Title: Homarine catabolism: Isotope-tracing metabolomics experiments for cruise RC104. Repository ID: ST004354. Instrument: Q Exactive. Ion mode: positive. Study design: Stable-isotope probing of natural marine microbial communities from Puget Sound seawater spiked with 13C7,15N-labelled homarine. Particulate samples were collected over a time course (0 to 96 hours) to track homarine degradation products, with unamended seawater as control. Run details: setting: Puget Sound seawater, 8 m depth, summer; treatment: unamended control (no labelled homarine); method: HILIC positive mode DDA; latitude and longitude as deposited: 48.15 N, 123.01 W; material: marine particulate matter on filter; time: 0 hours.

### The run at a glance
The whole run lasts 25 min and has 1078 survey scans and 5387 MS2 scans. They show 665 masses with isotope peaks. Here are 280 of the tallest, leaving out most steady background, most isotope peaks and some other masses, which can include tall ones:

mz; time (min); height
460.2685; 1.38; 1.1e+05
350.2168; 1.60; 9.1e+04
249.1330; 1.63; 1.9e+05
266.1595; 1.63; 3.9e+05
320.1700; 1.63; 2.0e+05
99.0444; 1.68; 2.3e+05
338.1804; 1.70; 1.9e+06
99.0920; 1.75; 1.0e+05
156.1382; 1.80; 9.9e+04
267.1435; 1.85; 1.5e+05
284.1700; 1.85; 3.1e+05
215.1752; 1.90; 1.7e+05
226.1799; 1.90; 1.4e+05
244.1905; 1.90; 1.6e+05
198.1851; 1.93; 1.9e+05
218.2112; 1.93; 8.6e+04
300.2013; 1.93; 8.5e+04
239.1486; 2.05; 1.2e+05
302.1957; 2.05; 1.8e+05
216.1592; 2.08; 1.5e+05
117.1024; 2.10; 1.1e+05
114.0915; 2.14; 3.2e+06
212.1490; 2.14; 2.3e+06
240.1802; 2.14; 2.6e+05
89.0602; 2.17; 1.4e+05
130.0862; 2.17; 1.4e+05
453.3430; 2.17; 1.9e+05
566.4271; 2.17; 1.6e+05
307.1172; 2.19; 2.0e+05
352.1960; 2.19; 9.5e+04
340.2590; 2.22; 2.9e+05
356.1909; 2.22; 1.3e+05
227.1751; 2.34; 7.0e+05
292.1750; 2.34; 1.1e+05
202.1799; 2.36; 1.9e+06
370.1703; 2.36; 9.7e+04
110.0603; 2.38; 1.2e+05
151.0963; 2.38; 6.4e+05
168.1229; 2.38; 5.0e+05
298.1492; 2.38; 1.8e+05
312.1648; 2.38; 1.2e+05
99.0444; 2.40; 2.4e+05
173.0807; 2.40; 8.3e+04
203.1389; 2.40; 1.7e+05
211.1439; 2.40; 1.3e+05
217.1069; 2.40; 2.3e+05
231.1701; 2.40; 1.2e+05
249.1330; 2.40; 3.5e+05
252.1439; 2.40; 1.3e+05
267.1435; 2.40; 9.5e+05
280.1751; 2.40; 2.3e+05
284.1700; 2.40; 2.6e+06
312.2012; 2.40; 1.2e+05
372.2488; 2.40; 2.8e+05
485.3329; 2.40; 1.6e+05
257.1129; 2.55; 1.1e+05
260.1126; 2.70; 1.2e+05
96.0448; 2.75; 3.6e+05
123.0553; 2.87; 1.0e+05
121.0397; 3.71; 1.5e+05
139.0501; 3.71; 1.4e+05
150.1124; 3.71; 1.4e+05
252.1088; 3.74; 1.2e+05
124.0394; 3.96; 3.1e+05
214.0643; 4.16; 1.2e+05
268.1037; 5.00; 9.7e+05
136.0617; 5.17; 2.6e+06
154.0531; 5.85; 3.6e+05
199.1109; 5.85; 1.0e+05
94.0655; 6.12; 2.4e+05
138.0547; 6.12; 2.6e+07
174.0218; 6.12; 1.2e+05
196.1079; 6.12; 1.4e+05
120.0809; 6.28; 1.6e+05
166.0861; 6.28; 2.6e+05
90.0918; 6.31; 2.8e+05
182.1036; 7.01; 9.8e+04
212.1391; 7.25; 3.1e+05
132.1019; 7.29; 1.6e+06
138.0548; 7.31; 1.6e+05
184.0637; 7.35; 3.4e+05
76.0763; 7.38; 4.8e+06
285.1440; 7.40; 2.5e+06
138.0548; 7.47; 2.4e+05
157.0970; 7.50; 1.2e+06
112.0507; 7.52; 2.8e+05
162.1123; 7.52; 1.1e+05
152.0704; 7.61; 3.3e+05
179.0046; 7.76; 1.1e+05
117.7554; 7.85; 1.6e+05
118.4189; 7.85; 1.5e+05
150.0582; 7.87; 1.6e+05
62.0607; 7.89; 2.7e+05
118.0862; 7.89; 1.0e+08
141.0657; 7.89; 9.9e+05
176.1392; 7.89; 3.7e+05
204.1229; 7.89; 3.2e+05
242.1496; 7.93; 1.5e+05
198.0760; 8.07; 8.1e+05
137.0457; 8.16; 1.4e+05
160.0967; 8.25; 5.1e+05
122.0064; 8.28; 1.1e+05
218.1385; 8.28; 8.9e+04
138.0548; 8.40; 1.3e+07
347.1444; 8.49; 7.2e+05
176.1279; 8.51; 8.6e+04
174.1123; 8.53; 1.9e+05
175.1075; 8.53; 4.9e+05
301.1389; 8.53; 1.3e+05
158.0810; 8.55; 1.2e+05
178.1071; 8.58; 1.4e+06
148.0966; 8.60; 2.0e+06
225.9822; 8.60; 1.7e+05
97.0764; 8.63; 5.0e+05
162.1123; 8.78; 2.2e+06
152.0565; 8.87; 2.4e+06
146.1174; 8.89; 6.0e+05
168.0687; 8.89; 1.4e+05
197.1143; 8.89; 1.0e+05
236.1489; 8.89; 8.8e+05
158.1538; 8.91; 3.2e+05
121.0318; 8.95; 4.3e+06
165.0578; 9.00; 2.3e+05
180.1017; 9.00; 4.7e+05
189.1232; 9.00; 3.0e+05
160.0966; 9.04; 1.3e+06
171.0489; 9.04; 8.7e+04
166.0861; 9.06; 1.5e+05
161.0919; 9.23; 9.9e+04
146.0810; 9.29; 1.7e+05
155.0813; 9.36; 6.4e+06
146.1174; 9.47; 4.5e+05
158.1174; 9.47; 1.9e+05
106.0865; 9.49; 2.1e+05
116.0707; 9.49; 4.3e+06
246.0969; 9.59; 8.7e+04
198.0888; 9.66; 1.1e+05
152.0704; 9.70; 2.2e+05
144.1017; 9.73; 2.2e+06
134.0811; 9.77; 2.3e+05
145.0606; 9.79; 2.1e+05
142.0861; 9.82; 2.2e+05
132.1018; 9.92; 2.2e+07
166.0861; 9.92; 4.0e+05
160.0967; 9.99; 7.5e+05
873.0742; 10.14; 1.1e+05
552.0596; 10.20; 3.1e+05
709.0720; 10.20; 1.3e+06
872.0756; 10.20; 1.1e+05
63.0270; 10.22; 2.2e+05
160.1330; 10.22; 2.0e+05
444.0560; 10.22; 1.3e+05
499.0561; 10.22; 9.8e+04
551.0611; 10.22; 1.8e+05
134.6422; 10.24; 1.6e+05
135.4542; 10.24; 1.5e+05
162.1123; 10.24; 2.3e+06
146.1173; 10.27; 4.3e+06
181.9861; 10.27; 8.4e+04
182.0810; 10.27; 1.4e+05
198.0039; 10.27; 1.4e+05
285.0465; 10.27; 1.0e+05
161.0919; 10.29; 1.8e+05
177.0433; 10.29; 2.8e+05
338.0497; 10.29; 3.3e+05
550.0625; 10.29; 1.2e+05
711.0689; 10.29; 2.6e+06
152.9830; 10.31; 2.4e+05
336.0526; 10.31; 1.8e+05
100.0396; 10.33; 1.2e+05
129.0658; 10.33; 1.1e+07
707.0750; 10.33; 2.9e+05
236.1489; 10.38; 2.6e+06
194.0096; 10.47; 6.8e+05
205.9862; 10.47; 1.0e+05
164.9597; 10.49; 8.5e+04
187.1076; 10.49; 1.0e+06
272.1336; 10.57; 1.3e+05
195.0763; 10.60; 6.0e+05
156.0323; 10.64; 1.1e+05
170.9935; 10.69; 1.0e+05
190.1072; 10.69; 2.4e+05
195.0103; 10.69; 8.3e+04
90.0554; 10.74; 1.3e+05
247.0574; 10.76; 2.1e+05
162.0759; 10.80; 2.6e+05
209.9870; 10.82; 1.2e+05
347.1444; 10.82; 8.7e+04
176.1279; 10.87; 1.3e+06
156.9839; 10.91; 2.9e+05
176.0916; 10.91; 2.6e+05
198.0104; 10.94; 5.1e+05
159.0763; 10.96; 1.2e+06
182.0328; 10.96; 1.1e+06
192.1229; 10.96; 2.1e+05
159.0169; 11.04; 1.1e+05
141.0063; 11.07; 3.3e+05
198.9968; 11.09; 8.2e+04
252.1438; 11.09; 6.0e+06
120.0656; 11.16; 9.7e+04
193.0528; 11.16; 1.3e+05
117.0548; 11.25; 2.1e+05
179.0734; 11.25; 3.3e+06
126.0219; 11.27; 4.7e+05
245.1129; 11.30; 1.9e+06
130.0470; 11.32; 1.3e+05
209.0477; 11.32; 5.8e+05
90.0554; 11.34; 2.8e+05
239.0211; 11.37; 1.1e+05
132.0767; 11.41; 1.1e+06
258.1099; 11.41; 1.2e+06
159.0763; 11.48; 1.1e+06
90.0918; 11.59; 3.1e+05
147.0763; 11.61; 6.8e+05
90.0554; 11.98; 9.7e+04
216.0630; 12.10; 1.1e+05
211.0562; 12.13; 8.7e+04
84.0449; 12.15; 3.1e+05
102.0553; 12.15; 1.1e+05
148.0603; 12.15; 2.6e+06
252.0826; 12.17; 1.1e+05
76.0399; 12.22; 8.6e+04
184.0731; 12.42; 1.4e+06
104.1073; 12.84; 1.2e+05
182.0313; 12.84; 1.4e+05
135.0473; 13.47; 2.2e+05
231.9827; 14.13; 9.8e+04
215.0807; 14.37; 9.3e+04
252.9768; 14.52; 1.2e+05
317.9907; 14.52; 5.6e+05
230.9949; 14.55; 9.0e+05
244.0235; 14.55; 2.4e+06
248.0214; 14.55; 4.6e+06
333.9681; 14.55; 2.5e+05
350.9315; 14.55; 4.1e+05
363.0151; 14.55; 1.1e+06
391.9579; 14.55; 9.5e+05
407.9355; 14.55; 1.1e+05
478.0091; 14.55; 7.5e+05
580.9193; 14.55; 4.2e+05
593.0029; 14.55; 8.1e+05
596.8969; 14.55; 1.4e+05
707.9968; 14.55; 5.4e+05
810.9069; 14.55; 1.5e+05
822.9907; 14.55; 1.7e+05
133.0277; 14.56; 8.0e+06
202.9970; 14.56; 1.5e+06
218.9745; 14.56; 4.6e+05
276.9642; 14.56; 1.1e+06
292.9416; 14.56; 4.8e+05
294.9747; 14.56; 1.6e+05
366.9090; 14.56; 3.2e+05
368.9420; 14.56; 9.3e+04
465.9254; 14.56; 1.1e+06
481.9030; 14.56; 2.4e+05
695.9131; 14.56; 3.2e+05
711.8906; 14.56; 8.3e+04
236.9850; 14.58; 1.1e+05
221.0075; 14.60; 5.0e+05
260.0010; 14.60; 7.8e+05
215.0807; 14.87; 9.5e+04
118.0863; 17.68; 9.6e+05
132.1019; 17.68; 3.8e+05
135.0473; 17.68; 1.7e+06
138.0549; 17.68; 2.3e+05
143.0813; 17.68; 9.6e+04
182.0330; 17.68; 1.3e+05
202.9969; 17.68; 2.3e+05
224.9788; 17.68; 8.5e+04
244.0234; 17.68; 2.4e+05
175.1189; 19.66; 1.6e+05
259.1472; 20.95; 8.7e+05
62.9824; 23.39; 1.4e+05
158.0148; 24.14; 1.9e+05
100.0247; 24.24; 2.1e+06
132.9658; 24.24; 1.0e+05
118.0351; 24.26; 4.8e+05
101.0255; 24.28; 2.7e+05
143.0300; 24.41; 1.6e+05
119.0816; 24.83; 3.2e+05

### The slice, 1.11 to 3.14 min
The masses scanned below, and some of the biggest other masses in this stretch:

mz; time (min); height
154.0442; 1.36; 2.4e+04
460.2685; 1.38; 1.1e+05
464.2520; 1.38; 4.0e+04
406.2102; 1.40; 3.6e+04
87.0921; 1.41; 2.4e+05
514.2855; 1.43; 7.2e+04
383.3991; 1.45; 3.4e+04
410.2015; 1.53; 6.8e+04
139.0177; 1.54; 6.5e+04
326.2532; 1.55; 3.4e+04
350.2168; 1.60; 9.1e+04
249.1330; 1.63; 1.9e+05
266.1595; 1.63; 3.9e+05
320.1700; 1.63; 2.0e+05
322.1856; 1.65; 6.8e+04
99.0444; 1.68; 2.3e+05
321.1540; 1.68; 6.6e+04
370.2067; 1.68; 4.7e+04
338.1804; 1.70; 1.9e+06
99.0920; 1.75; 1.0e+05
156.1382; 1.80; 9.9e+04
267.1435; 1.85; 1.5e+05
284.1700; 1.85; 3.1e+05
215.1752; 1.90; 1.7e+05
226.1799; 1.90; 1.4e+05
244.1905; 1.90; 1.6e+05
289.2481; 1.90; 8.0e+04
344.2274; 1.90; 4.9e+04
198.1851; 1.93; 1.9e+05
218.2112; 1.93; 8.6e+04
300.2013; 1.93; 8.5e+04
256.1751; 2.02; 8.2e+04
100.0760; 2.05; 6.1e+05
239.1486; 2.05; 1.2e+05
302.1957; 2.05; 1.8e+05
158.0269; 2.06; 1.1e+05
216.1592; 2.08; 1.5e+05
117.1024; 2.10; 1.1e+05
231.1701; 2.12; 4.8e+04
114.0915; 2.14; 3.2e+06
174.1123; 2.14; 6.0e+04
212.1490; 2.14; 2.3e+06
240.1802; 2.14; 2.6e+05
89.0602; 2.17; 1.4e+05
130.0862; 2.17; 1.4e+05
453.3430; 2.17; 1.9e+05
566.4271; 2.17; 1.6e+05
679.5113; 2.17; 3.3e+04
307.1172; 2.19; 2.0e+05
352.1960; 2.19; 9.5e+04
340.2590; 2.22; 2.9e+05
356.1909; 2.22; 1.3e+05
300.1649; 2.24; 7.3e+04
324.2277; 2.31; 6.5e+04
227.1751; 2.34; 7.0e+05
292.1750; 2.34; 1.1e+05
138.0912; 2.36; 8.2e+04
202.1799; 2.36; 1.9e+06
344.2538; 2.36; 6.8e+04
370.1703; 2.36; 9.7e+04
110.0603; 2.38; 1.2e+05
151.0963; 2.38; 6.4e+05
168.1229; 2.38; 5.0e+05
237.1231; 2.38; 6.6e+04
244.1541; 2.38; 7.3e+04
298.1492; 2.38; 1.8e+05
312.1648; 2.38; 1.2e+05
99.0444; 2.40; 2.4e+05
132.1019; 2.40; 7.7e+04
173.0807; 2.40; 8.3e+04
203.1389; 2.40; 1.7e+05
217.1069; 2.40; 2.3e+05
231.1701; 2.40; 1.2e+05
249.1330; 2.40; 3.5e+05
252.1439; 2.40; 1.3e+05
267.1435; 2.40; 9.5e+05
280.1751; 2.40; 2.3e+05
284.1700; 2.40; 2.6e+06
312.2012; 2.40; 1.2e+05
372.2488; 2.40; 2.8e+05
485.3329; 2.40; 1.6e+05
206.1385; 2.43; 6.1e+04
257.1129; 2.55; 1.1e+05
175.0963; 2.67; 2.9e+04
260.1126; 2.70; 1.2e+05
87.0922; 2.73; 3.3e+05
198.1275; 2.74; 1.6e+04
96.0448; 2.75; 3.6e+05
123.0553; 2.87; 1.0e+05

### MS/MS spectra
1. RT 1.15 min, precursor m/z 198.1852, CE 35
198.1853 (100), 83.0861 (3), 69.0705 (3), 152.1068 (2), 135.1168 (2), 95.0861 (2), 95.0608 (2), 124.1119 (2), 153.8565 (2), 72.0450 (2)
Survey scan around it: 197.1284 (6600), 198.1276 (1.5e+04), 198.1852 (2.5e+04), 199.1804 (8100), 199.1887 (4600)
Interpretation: Ion C12H24NO+, likely [M+H]+ of C12H23NO; structure open.
Candidates for C12H23NO [M+H]+, with the chance of each: Azacyclotridecan-2-one, O=C1CCCCCCCCCCCN1 0.17; not listed 0.83
Peak formulas, by exact mass: 69.0705 = C5H9+; 72.0450 = C3H6NO+; 83.0861 = C6H11+; 95.0861 = C7H11+; 124.1119 = C8H14N+; 135.1168 = C10H15+; 198.1853 = precursor

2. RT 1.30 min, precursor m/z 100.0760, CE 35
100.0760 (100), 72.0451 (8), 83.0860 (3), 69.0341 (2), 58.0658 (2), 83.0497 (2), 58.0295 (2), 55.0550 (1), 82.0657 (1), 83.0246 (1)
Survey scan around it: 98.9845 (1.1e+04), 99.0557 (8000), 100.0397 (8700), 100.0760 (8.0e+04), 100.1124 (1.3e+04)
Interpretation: Ion C5H10NO+, likely [M+H]+ of C5H9NO; structure open.
Candidates for C5H9NO [M+H]+, with the chance of each: Butyl isocyanate, CCCCN=C=O 0.17; 4-ethylazetidin-2-one, CCC1CC(=O)N1 0.07; not listed 0.76
Peak formulas, by exact mass: 55.0550 = C4H7+; 58.0295 = C2H4NO+; 58.0658 = C3H8N+; 69.0341 = C4H5O+; 72.0451 = C3H6NO+; 82.0657 = C5H8N+; 83.0497 = C5H7O+; 100.0760 = precursor

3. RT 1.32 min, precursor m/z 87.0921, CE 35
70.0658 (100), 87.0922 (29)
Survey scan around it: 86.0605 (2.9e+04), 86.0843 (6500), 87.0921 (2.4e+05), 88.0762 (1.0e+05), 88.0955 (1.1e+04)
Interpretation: Ion C4H11N2+, likely [M+H]+ of C4H10N2; structure open.
Candidates for C4H10N2 [M+H]+, with the chance of each: 2-methylprop-1-ene-1,1-diamine, CC(C)=C(N)N 0.11; 1-imino-2-methylpropan-2-amine, CC(C)(N)C=N 0.04; but-3-ene-1,1-diamine, C=CCC(N)N 0.04; 2-(methylideneamino)propan-2-amine, C=NC(C)(C)N 0.04; pyrrolidin-3-amine, NC1CCNC1 0.03; not listed 0.74
Peak formulas, by exact mass: 70.0658 = C4H8N+; 87.0922 = precursor

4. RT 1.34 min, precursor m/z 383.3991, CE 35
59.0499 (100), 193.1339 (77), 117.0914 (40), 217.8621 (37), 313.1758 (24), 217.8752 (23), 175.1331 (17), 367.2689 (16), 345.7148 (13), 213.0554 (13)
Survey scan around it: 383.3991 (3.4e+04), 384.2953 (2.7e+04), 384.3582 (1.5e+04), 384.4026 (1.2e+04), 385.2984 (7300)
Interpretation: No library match. Formula: undetermined. Fragments with one fitting formula: 117.0914 C6H13O2+.

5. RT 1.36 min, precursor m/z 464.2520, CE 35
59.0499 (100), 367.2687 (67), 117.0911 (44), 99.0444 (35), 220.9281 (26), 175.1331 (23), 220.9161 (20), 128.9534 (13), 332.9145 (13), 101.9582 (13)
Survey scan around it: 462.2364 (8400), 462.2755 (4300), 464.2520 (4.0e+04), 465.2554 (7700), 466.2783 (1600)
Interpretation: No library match. Formula: undetermined. Fragments with one fitting formula: 117.0911 C6H13O2+, 99.0444 C5H7O2+.

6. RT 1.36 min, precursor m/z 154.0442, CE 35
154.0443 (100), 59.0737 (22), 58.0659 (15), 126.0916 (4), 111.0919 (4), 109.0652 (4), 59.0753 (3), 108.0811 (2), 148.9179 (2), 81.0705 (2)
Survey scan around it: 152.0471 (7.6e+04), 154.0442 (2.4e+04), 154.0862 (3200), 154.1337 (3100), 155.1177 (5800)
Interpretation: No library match. Formula: undetermined. Fragments with one fitting formula: 109.0652 C7H9O+, 81.0705 C6H9+.

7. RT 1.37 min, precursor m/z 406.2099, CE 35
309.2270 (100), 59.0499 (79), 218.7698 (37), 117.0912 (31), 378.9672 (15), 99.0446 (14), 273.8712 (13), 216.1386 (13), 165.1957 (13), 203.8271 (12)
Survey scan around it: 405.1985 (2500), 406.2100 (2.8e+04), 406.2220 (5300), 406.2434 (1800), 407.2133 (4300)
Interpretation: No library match. Formula: undetermined. Fragments with one fitting formula: 117.0912 C6H13O2+, 99.0446 C5H7O2+.

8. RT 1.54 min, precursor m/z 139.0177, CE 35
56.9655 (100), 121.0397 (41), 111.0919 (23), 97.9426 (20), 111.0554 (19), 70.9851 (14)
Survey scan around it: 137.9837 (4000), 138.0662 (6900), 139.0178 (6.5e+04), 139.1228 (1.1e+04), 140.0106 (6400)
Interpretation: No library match. Formula: undetermined.

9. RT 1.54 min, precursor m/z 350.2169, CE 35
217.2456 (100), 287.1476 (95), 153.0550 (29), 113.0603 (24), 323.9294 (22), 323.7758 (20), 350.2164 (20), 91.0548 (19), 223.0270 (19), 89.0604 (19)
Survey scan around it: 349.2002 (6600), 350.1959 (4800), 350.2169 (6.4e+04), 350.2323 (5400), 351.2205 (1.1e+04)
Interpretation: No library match. Formula: undetermined. Fragments with one fitting formula: 113.0603 C6H9O2+, 91.0548 C7H7+, 89.0604 C4H9O2+. Possible markers: 91.0548 (benzyl or tropylium), 89.0604 (polyethylene glycol unit).

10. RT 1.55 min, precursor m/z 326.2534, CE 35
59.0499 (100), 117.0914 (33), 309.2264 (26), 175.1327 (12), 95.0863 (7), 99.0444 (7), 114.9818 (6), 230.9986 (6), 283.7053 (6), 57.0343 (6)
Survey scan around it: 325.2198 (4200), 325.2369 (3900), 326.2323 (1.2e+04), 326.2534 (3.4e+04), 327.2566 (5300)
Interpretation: [M+NH4]+ of C15H32O6; best candidate, uncertain: PPG (5), CC(O)COC(C)COC(C)COC(C)COC(C)CO. Likely class: Organooxygen compounds.
Candidates for C15H32O6 [M+NH4]+, with the chance of each: PPG (5), CC(O)COC(C)COC(C)COC(C)COC(C)CO 0.69; OCCCOCCCOCCCOCCCOCCCO 0.09; CC(O)COCC(C)OC(C)COCC(C)OC(C)CO 0.03; not listed 0.19
Peak formulas, by exact mass: 57.0343 = C3H5O+; 59.0499 = C3H7O+; 95.0863 = C7H11+; 99.0444 = C5H7O2+; 117.0914 = C6H13O2+; 175.1327 = C9H19O3+

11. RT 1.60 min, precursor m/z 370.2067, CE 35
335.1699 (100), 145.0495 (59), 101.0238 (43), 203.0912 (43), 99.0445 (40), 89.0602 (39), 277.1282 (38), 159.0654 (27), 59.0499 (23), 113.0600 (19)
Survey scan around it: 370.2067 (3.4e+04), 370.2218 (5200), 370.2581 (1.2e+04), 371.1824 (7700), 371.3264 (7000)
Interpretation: Ion C15H32NO9+, likely [M+NH4]+ of C15H28O9; structure open.
Peak formulas, by exact mass: 59.0499 = C3H7O+; 89.0602 = C4H9O2+; 99.0445 = C5H7O2+; 101.0238 = C4H5O3+; 113.0600 = C6H9O2+; 145.0495 = C6H9O4+; 159.0654 = C7H11O4+; 203.0912 = C9H15O5+; 277.1282 = C12H21O7+

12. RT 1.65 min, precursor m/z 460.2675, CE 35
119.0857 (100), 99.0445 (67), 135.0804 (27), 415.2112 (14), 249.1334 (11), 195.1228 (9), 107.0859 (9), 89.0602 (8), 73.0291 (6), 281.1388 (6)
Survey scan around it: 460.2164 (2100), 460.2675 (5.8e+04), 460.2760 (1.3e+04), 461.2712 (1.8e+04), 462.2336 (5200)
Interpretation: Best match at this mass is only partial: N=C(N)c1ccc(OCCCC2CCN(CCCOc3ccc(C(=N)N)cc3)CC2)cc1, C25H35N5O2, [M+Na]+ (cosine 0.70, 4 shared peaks). Tentative formulas, best first: C26H38NO6+, score 0.16. Mass differences fit C2H7N to 415.2112. Fragments with one fitting formula: 135.0804 C9H11O+, 119.0857 C9H11+, 107.0859 C8H11+, 99.0445 C5H7O2+, 89.0602 C4H9O2+, 73.0291 C3H5O2+.

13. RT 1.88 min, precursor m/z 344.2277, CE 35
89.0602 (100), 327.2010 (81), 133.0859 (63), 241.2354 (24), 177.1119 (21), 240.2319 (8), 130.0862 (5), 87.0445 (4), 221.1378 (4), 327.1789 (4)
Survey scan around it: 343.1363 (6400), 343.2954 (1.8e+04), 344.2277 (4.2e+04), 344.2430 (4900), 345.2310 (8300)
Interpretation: Best structure, with high confidence: heptaethylene glycol, OCCOCCOCCOCCOCCOCCOCCO (C14H30O8, [M+NH4]+). Likely class: Organooxygen compounds.
Candidates for C14H30O8 [M+NH4]+, with the chance of each: heptaethylene glycol, OCCOCCOCCOCCOCCOCCOCCO 0.93; not listed 0.07
Peak formulas, by exact mass: 87.0445 = C4H7O2+; 89.0602 = C4H9O2+ (piece *CCOCCO); 133.0859 = C6H13O3+ (piece *CCOCCOCCO); 177.1119 = C8H17O4+ (piece *CCOCCOCCOCCO)

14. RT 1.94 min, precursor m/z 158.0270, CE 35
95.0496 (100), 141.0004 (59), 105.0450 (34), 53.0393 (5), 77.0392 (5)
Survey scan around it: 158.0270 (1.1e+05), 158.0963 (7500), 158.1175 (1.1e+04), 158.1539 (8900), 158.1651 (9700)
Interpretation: Composition C6H8NO2S+; not identified further. Likely class: Benzene and substituted derivatives.
Peak formulas, by exact mass: 53.0393 = C4H5+; 77.0392 = C6H5+; 95.0496 = C6H7O+; 141.0004 = C6H5O2S+

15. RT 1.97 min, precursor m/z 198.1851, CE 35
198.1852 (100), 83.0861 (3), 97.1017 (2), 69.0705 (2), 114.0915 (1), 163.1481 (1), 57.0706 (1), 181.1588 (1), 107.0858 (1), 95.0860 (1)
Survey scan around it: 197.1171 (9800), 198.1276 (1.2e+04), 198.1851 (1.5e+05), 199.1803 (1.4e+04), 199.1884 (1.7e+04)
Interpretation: Composition C12H24NO+; not identified further.
Peak formulas, by exact mass: 57.0706 = C4H9+; 69.0705 = C5H9+; 83.0861 = C6H11+; 95.0860 = C7H11+; 97.1017 = C7H13+; 107.0858 = C8H11+; 114.0915 = C6H12NO+; 163.1481 = C12H19+; 181.1588 = C12H21O+; 198.1852 = precursor

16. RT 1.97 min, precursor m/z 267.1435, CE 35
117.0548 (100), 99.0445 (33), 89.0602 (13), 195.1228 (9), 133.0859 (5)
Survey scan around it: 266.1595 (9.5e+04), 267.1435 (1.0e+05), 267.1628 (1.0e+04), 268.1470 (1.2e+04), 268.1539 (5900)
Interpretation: Composition C11H23O7+; not identified further. Likely class: Carboxylic acids and derivatives.
Peak formulas, by exact mass: 89.0602 = C4H9O2+; 99.0445 = C5H7O2+; 117.0548 = C5H9O3+; 133.0859 = C6H13O3+; 195.1228 = C8H19O5+

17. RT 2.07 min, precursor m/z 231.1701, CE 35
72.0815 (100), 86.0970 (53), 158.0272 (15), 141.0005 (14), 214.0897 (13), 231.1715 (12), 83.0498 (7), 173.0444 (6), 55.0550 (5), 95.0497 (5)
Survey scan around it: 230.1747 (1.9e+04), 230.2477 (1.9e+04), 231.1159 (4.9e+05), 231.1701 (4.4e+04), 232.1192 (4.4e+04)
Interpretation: [M+H]+ of C11H22N2O3; a weak lead is ValylIsoleucine, CCC(C)C(NC(=O)C(N)C(C)C)C(=O)O or something close to it. Likely class: Carboxylic acids and derivatives. The spectrum may be mixed.
Peak formulas, by exact mass: 55.0550 = C4H7+; 72.0815 = C4H10N+; 83.0498 = C5H7O+; 86.0970 = C5H12N+; 95.0497 = C6H7O+; 231.1715 = precursor

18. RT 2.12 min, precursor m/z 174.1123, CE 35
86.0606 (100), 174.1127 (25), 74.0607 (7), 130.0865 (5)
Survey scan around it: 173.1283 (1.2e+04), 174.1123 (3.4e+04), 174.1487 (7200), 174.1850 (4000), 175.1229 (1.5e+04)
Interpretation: Ion C8H16NO3+, likely [M+H]+ of C8H15NO3; structure open.
Candidates for C8H15NO3 [M+H]+, with the chance of each: N-acetyl-l-leucine, CC(=O)NC(CC(C)C)C(=O)O 0.14; not listed 0.86
Peak formulas, by exact mass: 74.0607 = C3H8NO+; 86.0606 = C4H8NO+; 130.0865 = C6H12NO2+; 174.1127 = precursor

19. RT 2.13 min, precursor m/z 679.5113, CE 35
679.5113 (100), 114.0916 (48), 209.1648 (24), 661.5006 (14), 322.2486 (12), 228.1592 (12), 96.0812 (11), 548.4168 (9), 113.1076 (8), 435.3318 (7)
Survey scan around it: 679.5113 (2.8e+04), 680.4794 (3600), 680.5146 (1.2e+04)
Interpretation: Likely O=C1CCCCCNC(=O)CCCCCNC(=O)CCCCCNC(=O)CCCCCNC(=O)CCCCCNC(=O)CCCCCN1 (C36H66N6O6, [M+H]+). Likely class: Lactams.
Candidates for C36H66N6O6 [M+H]+, with the chance of each: O=C1CCCCCNC(=O)CCCCCNC(=O)CCCCCNC(=O)CCCCCNC(=O)CCCCCNC(=O)CCCCCN1 0.72; not listed 0.28
Peak formulas, by exact mass: 96.0812 = C6H10N+; 113.1076 = C6H13N2+; 114.0916 = C6H12NO+; 209.1648 = C12H21N2O+; 228.1592 = C12H22NO3+; 322.2486 = C16H30N6O+•; 679.5113 = precursor

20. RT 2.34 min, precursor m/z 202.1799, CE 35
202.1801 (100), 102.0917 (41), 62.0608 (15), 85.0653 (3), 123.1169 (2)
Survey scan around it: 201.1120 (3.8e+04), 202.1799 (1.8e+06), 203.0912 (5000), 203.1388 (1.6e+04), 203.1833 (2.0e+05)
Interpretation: 4-Hydroxy-1-(2-hydroxyethyl)-2,2,6,6-tetramethylpiperidine, C11H23NO2, [M+H]+, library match (level 2). SMILES CC1(C)CC(O)CC(C)(C)N1CCO.
Peak formulas, by exact mass: 62.0608 = C2H8NO+; 85.0653 = C5H9O+; 102.0917 = C5H12NO+; 123.1169 = C9H15+; 202.1801 = precursor

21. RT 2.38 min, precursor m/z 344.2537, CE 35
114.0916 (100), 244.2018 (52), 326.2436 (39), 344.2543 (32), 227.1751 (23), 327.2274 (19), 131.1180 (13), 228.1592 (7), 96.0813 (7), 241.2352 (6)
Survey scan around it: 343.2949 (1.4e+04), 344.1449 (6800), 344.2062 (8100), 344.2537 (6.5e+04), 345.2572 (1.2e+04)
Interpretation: Ion C17H34N3O4+, likely [M+H]+ of C17H33N3O4; structure open.
Peak formulas, by exact mass: 96.0813 = C6H10N+; 114.0916 = C6H12NO+; 131.1180 = C6H15N2O+; 227.1751 = C12H23N2O2+; 228.1592 = C12H22NO3+; 244.2018 = C12H26N3O2+; 344.2543 = precursor

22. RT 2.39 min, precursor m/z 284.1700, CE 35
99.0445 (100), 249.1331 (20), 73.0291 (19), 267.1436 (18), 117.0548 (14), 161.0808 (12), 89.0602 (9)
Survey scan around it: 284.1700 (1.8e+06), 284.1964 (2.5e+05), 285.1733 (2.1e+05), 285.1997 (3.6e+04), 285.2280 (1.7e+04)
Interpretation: Ion C11H26NO7+, likely [M+NH4]+ of C11H22O7; structure open.
Candidates for C11H22O7 [M+NH4]+, with the chance of each: O=C(O)CCOCCOCCOCCOCCO (in silico) 0.10; O=C(CCOCCOCCOCCO)OCCO (in silico) 0.05; not listed 0.85
Peak formulas, by exact mass: 73.0291 = C3H5O2+; 89.0602 = C4H9O2+; 99.0445 = C5H7O2+; 117.0548 = C5H9O3+; 249.1331 = C11H21O6+; 267.1436 = C11H23O7+

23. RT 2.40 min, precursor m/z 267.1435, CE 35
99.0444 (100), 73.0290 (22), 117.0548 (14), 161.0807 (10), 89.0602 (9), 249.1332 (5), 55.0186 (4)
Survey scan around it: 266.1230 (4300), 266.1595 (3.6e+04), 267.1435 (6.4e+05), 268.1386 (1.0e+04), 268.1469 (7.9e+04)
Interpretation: Appears at about the same time as scan 22, and the two masses fit one molecule, C11H22O7, as [M+NH4]+ there and [M+H]+ here. The ion is then C11H23O7+.
Peak formulas, by exact mass: 55.0186 = C3H3O+; 73.0290 = C3H5O2+; 89.0602 = C4H9O2+; 99.0444 = C5H7O2+; 117.0548 = C5H9O3+; 161.0807 = C7H13O4+; 249.1332 = C11H21O6+

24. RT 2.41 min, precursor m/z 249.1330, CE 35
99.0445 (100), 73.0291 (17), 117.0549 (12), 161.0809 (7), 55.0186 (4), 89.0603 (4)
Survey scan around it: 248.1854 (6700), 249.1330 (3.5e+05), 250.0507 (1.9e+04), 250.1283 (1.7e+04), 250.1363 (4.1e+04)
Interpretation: Appears at about the same time as scan 22, and together they fit one molecule, C11H22O7, as [M+NH4]+ there and [M+H-H2O]+ here. The ion is then C11H21O6+.
Peak formulas, by exact mass: 55.0186 = C3H3O+; 73.0291 = C3H5O2+; 89.0603 = C4H9O2+; 99.0445 = C5H7O2+; 117.0549 = C5H9O3+; 161.0809 = C7H13O4+

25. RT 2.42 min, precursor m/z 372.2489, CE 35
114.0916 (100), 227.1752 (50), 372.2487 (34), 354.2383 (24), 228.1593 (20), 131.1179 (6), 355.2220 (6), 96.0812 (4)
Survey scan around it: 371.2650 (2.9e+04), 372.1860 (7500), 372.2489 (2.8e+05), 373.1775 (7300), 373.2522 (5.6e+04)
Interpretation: Ion C18H34N3O5+, likely [M+H]+ of C18H33N3O5; structure open.
Candidates for C18H33N3O5 [M+H]+, with the chance of each: NC(=O)CCCCCNC(=O)CCCCCNC(=O)CCCCC(=O)O (in silico) 0.12; CC(=O)CCC(NC(=O)CCCCCNC(=O)CCCCCN)C(=O)O (in silico) 0.03; not listed 0.85
Peak formulas, by exact mass: 96.0812 = C6H10N+; 114.0916 = C6H12NO+; 131.1179 = C6H15N2O+; 227.1752 = C12H23N2O2+; 228.1593 = C12H22NO3+; 372.2487 = precursor

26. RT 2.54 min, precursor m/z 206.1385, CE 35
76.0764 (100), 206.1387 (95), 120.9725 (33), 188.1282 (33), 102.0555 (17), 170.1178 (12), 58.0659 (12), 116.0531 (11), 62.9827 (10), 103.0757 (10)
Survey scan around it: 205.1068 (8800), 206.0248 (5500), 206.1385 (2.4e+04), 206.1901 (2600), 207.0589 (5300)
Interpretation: Likely Dexpanthenol, CC(C)(CO)C(O)C(=O)NCCCO (C9H19NO4, [M+H]+). Likely class: Fatty Acyls.
Candidates for C9H19NO4 [M+H]+, with the chance of each: Dexpanthenol, CC(C)(CO)C(O)C(=O)NCCCO 0.87; not listed 0.13
Peak formulas, by exact mass: 58.0659 = C3H8N+; 76.0764 = C3H10NO+; 102.0555 = C4H8NO2+ (piece *C(=O)NCCCO); 103.0757 = C5H11O2+ (piece *C(O)C(C)(C)CO); 170.1178 = C9H16NO2+; 188.1282 = C9H18NO3+; 206.1387 = precursor

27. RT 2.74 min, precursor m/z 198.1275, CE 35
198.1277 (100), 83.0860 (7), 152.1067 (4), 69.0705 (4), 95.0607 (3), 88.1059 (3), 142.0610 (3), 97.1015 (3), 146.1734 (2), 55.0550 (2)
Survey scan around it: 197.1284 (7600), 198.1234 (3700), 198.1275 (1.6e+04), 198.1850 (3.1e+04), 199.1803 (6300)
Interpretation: Ion formula probably C14H16N+. The spectrum may be mixed.

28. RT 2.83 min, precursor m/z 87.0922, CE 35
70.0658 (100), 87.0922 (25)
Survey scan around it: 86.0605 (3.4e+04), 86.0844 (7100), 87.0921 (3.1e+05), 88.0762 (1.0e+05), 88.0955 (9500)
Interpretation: Ion C4H11N2+, likely [M+H]+ of C4H10N2; structure open.
Candidates for C4H10N2 [M+H]+, with the chance of each: 2-methylprop-1-ene-1,1-diamine, CC(C)=C(N)N 0.11; 1-imino-2-methylpropan-2-amine, CC(C)(N)C=N 0.04; but-3-ene-1,1-diamine, C=CCC(N)N 0.04; 2-(methylideneamino)propan-2-amine, C=NC(C)(C)N 0.04; pyrrolidin-3-amine, NC1CCNC1 0.03; not listed 0.74
Peak formulas, by exact mass: 70.0658 = C4H8N+; 87.0922 = precursor

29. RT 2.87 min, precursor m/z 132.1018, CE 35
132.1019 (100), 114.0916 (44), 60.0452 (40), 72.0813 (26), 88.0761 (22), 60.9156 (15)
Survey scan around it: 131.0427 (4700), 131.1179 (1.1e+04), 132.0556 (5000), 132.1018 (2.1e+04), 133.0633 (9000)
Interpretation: Ion C6H14NO2+, likely [M+H]+ of C6H13NO2; structure open.
Candidates for C6H13NO2 [M+H]+, with the chance of each: 4-(2-Hydroxyethyl)morpholine, OCCN1CCOCC1 0.30; N-ethyl-N-(1-hydroxyethyl)acetamide, CCN(C(C)=O)C(C)O 0.04; 4-amino-5-hydroxy-3-methylpentan-2-one, CC(=O)C(C)C(N)CO 0.04; not listed 0.62
Peak formulas, by exact mass: 60.0452 = C2H6NO+; 72.0813 = C4H10N+; 88.0761 = C4H10NO+; 114.0916 = C6H12NO+; 132.1019 = precursor

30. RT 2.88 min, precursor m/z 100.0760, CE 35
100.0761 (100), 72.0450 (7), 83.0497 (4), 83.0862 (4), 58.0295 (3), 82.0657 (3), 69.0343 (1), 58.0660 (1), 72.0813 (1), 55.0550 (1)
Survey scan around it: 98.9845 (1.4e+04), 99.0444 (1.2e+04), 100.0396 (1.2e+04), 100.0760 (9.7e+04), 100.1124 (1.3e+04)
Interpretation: Ion C5H10NO+, likely [M+H]+ of C5H9NO; structure open.
Candidates for C5H9NO [M+H]+, with the chance of each: Butyl isocyanate, CCCCN=C=O 0.16; 4-ethylazetidin-2-one, CCC1CC(=O)N1 0.07; not listed 0.77
Peak formulas, by exact mass: 55.0550 = C4H7+; 58.0295 = C2H4NO+; 58.0660 = C3H8N+; 69.0343 = C4H5O+; 72.0450 = C3H6NO+; 72.0813 = C4H10N+; 82.0657 = C5H8N+; 83.0497 = C5H7O+; 100.0761 = precursor

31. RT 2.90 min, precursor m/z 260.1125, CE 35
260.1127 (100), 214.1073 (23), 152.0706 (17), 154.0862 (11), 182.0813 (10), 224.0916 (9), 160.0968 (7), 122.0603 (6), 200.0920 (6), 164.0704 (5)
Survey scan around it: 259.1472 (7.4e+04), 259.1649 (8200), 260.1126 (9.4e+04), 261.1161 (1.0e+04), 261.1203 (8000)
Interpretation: Ion C11H18NO6+, likely [M+H]+ of C11H17NO6; structure open. Likely class: Carboxylic acids and derivatives.
Peak formulas, by exact mass: 122.0603 = C7H8NO+; 152.0706 = C8H10NO2+; 154.0862 = C8H12NO2+; 160.0968 = C7H14NO3+; 164.0704 = C9H10NO2+; 182.0813 = C9H12NO3+; 200.0920 = C9H14NO4+; 214.1073 = C10H16NO4+; 224.0916 = C11H14NO4+; 260.1127 = precursor

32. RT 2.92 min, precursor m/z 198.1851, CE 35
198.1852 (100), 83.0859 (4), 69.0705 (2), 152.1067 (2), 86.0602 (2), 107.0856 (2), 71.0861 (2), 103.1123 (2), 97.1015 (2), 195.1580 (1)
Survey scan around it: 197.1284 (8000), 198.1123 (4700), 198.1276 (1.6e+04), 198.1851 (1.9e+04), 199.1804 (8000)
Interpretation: Likely Azacyclotridecan-2-one, O=C1CCCCCCCCCCCN1 (C12H23NO, [M+H]+). The spectrum may be mixed.
Candidates for C12H23NO [M+H]+, with the chance of each: Azacyclotridecan-2-one, O=C1CCCCCCCCCCCN1 0.71; not listed 0.29
Peak formulas, by exact mass: 69.0705 = C5H9+; 71.0861 = C5H11+; 83.0859 = C6H11+; 86.0602 = C4H8NO+; 97.1015 = C7H13+; 103.1123 = C6H15O+; 107.0856 = C8H11+; 198.1852 = precursor

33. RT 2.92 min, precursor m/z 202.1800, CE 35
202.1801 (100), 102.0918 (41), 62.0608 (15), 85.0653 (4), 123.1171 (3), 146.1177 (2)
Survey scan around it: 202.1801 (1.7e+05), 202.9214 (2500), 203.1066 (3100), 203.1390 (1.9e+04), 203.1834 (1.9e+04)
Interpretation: Neutral formula C11H23NO2 ([M+H]+); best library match 4-Hydroxy-1-(2-hydroxyethyl)-2,2,6,6-tetramethylpiperidine, SMILES CC1(C)CC(O)CC(C)(C)N1CCO. Stereochemistry is not determined.
Peak formulas, by exact mass: 62.0608 = C2H8NO+; 85.0653 = C5H9O+; 102.0918 = C5H12NO+; 123.1171 = C9H15+; 146.1177 = C7H16NO2+; 202.1801 = precursor

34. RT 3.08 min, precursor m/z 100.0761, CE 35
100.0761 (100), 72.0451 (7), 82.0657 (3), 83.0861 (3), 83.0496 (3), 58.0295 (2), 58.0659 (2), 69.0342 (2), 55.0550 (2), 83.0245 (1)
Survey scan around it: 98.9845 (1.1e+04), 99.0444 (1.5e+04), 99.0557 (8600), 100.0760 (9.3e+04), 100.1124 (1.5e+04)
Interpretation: Ion C5H10NO+, likely [M+H]+ of C5H9NO; structure open.
Candidates for C5H9NO [M+H]+, with the chance of each: Butyl isocyanate, CCCCN=C=O 0.16; 4-ethylazetidin-2-one, CCC1CC(=O)N1 0.07; not listed 0.77
Peak formulas, by exact mass: 55.0550 = C4H7+; 58.0295 = C2H4NO+; 58.0659 = C3H8N+; 69.0342 = C4H5O+; 72.0451 = C3H6NO+; 82.0657 = C5H8N+; 83.0496 = C5H7O+; 100.0761 = precursor

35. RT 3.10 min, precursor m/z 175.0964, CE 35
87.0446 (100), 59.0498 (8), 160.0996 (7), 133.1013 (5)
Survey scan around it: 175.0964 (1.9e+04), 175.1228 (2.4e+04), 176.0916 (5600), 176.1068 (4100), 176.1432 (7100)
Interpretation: Ion C8H15O4+, likely [M+H]+ of C8H14O4; structure open. The spectrum may be mixed.
Peak formulas, by exact mass: 59.0498 = C3H7O+; 87.0446 = C4H7O2+

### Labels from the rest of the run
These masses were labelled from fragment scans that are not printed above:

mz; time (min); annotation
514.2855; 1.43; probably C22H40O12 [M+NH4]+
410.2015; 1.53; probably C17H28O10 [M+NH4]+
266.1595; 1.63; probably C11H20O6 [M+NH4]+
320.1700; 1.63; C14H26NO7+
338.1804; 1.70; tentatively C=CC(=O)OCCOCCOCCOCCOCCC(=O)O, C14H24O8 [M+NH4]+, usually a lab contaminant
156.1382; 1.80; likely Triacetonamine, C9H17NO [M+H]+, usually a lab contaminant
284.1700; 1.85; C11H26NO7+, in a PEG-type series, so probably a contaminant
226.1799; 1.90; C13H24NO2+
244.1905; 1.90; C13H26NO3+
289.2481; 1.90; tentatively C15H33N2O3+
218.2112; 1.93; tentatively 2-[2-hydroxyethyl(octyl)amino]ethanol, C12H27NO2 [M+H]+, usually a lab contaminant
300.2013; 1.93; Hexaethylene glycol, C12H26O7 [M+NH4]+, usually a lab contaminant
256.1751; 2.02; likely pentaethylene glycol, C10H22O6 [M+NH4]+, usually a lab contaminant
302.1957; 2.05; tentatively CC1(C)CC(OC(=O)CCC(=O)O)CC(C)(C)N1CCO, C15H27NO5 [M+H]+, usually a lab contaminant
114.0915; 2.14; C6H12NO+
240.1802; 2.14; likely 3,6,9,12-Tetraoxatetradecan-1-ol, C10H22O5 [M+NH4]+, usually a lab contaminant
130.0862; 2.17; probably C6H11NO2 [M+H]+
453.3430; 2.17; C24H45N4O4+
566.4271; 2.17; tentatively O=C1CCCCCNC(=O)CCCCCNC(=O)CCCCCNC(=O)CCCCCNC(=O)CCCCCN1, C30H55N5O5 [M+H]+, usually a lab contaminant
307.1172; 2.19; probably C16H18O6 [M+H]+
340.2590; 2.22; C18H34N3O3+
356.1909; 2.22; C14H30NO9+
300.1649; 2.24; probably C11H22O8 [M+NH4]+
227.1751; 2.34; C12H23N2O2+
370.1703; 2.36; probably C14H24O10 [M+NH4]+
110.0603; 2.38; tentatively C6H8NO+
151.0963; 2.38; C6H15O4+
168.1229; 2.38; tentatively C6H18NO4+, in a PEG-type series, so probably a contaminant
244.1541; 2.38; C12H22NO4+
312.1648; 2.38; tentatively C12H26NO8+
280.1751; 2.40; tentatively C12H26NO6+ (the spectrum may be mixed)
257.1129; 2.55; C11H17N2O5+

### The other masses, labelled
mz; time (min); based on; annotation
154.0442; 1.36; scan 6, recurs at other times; unlabelled (perhaps background, or a peak's tail)
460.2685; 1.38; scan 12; unlabelled
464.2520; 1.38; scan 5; unlabelled
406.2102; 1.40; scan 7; unlabelled
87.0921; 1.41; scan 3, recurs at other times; probably C4H10N2 [M+H]+ (perhaps background, or a peak's tail)
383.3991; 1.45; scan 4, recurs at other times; unlabelled (perhaps background, or a peak's tail)
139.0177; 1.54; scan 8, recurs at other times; unlabelled (perhaps background, or a peak's tail)
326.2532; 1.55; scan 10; tentatively PPG (5), C15H32O6 [M+NH4]+, usually a lab contaminant
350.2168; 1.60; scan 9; unlabelled
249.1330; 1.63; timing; probably [M+H]+ of the molecule that gives 266.1595 (C11H20O6)
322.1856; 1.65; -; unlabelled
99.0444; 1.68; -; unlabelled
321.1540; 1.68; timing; probably [M+H]+ of the molecule that gives 338.1804 (tentatively C=CC(=O)OCCOCCOCCOCCOCCC(=O)O), usually a lab contaminant
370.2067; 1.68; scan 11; probably C15H28O9 [M+NH4]+
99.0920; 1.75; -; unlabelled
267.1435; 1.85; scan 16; C11H23O7+
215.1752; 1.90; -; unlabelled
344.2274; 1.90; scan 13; heptaethylene glycol, C14H30O8 [M+NH4]+, usually a lab contaminant
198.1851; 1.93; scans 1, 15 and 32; likely Azacyclotridecan-2-one, C12H23NO [M+H]+ (the spectrum may be mixed), usually a lab contaminant
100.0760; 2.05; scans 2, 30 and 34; probably C5H9NO [M+H]+
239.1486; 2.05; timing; probably [M+H]+ of the molecule that gives 256.1751 (likely pentaethylene glycol), usually a lab contaminant
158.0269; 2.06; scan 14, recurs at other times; C6H8NO2S+ (perhaps background, or a peak's tail)
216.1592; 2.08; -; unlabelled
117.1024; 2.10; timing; probably [M+NH4]+ of the molecule that gives 100.0760 (C5H9NO)
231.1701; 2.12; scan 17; tentatively ValylIsoleucine or an isomer, C11H22N2O3 [M+H]+ (the spectrum may be mixed)
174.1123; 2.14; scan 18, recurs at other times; probably C8H15NO3 [M+H]+ (perhaps background, or a peak's tail)
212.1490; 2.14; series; probably an ethoxylated polymer, in a series with steps of C2H4O
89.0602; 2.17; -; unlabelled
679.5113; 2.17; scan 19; likely O=C1CCCCCNC(=O)CCCCCNC(=O)CCCCCNC(=O)CCCCCNC(=O)CCCCCNC(=O)CCCCCN1, C36H66N6O6 [M+H]+, usually a lab contaminant
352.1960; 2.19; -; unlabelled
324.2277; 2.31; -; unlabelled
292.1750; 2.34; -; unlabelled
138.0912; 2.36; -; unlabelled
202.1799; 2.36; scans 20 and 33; putatively 4-Hydroxy-1-(2-hydroxyethyl)-2,2,6,6-tetramethylpiperidine, C11H23NO2 [M+H]+, usually a lab contaminant
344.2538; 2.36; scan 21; probably C17H33N3O4 [M+H]+
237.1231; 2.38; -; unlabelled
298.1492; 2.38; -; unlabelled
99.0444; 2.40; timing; probably an in-source fragment of the molecule that gives 284.1700 (C11H22O7), in a PEG-type series, so probably a contaminant
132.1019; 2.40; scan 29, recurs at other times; probably C6H13NO2 [M+H]+ (perhaps background, or a peak's tail)
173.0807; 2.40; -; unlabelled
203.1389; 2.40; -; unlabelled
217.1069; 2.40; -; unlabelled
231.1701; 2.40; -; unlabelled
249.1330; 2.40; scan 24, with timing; probably [M+H-H2O]+ of the molecule that gives 284.1700 (C11H22O7), in a PEG-type series, so probably a contaminant
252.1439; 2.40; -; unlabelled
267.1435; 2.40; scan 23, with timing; probably [M+H]+ of the molecule that gives 284.1700 (C11H22O7), in a PEG-type series, so probably a contaminant
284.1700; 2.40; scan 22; probably C11H22O7 [M+NH4]+, in a PEG-type series, so probably a contaminant
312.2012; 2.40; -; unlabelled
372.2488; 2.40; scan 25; probably C18H33N3O5 [M+H]+
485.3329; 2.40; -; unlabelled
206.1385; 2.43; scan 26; likely Dexpanthenol, C9H19NO4 [M+H]+
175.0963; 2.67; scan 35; probably C8H14O4 [M+H]+ (the spectrum may be mixed)
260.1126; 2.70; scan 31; probably C11H17NO6 [M+H]+
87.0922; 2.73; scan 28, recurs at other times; probably C4H10N2 [M+H]+ (perhaps background, or a peak's tail)
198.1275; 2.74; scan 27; tentatively C14H16N+ (the spectrum may be mixed)
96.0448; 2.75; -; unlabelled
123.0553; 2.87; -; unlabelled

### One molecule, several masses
- At 1.63 min, 2 masses probably come from one molecule, C11H20O6: 266.1595 [M+NH4]+ and 249.1330 [M+H]+.
- At 1.70 min, 2 masses probably come from one molecule, tentatively C=CC(=O)OCCOCCOCCOCCOCCC(=O)O (C14H24O8), usually a lab contaminant: 338.1804 [M+NH4]+ and 321.1540 [M+H]+.
- At 2.02 min, 2 masses probably come from one molecule, likely pentaethylene glycol (C10H22O6), usually a lab contaminant: 256.1751 [M+NH4]+ and 239.1486 [M+H]+.
- At 2.05 min, 2 masses probably come from one molecule, C5H9NO: 100.0760 [M+H]+ and 117.1024 [M+NH4]+.
- At 2.40 min, 4 masses probably come from one molecule, C11H22O7, in a PEG-type series, so probably a contaminant: 284.1700 [M+NH4]+, 267.1435 [M+H]+, 249.1330 [M+H-H2O]+ and 99.0444 fragment.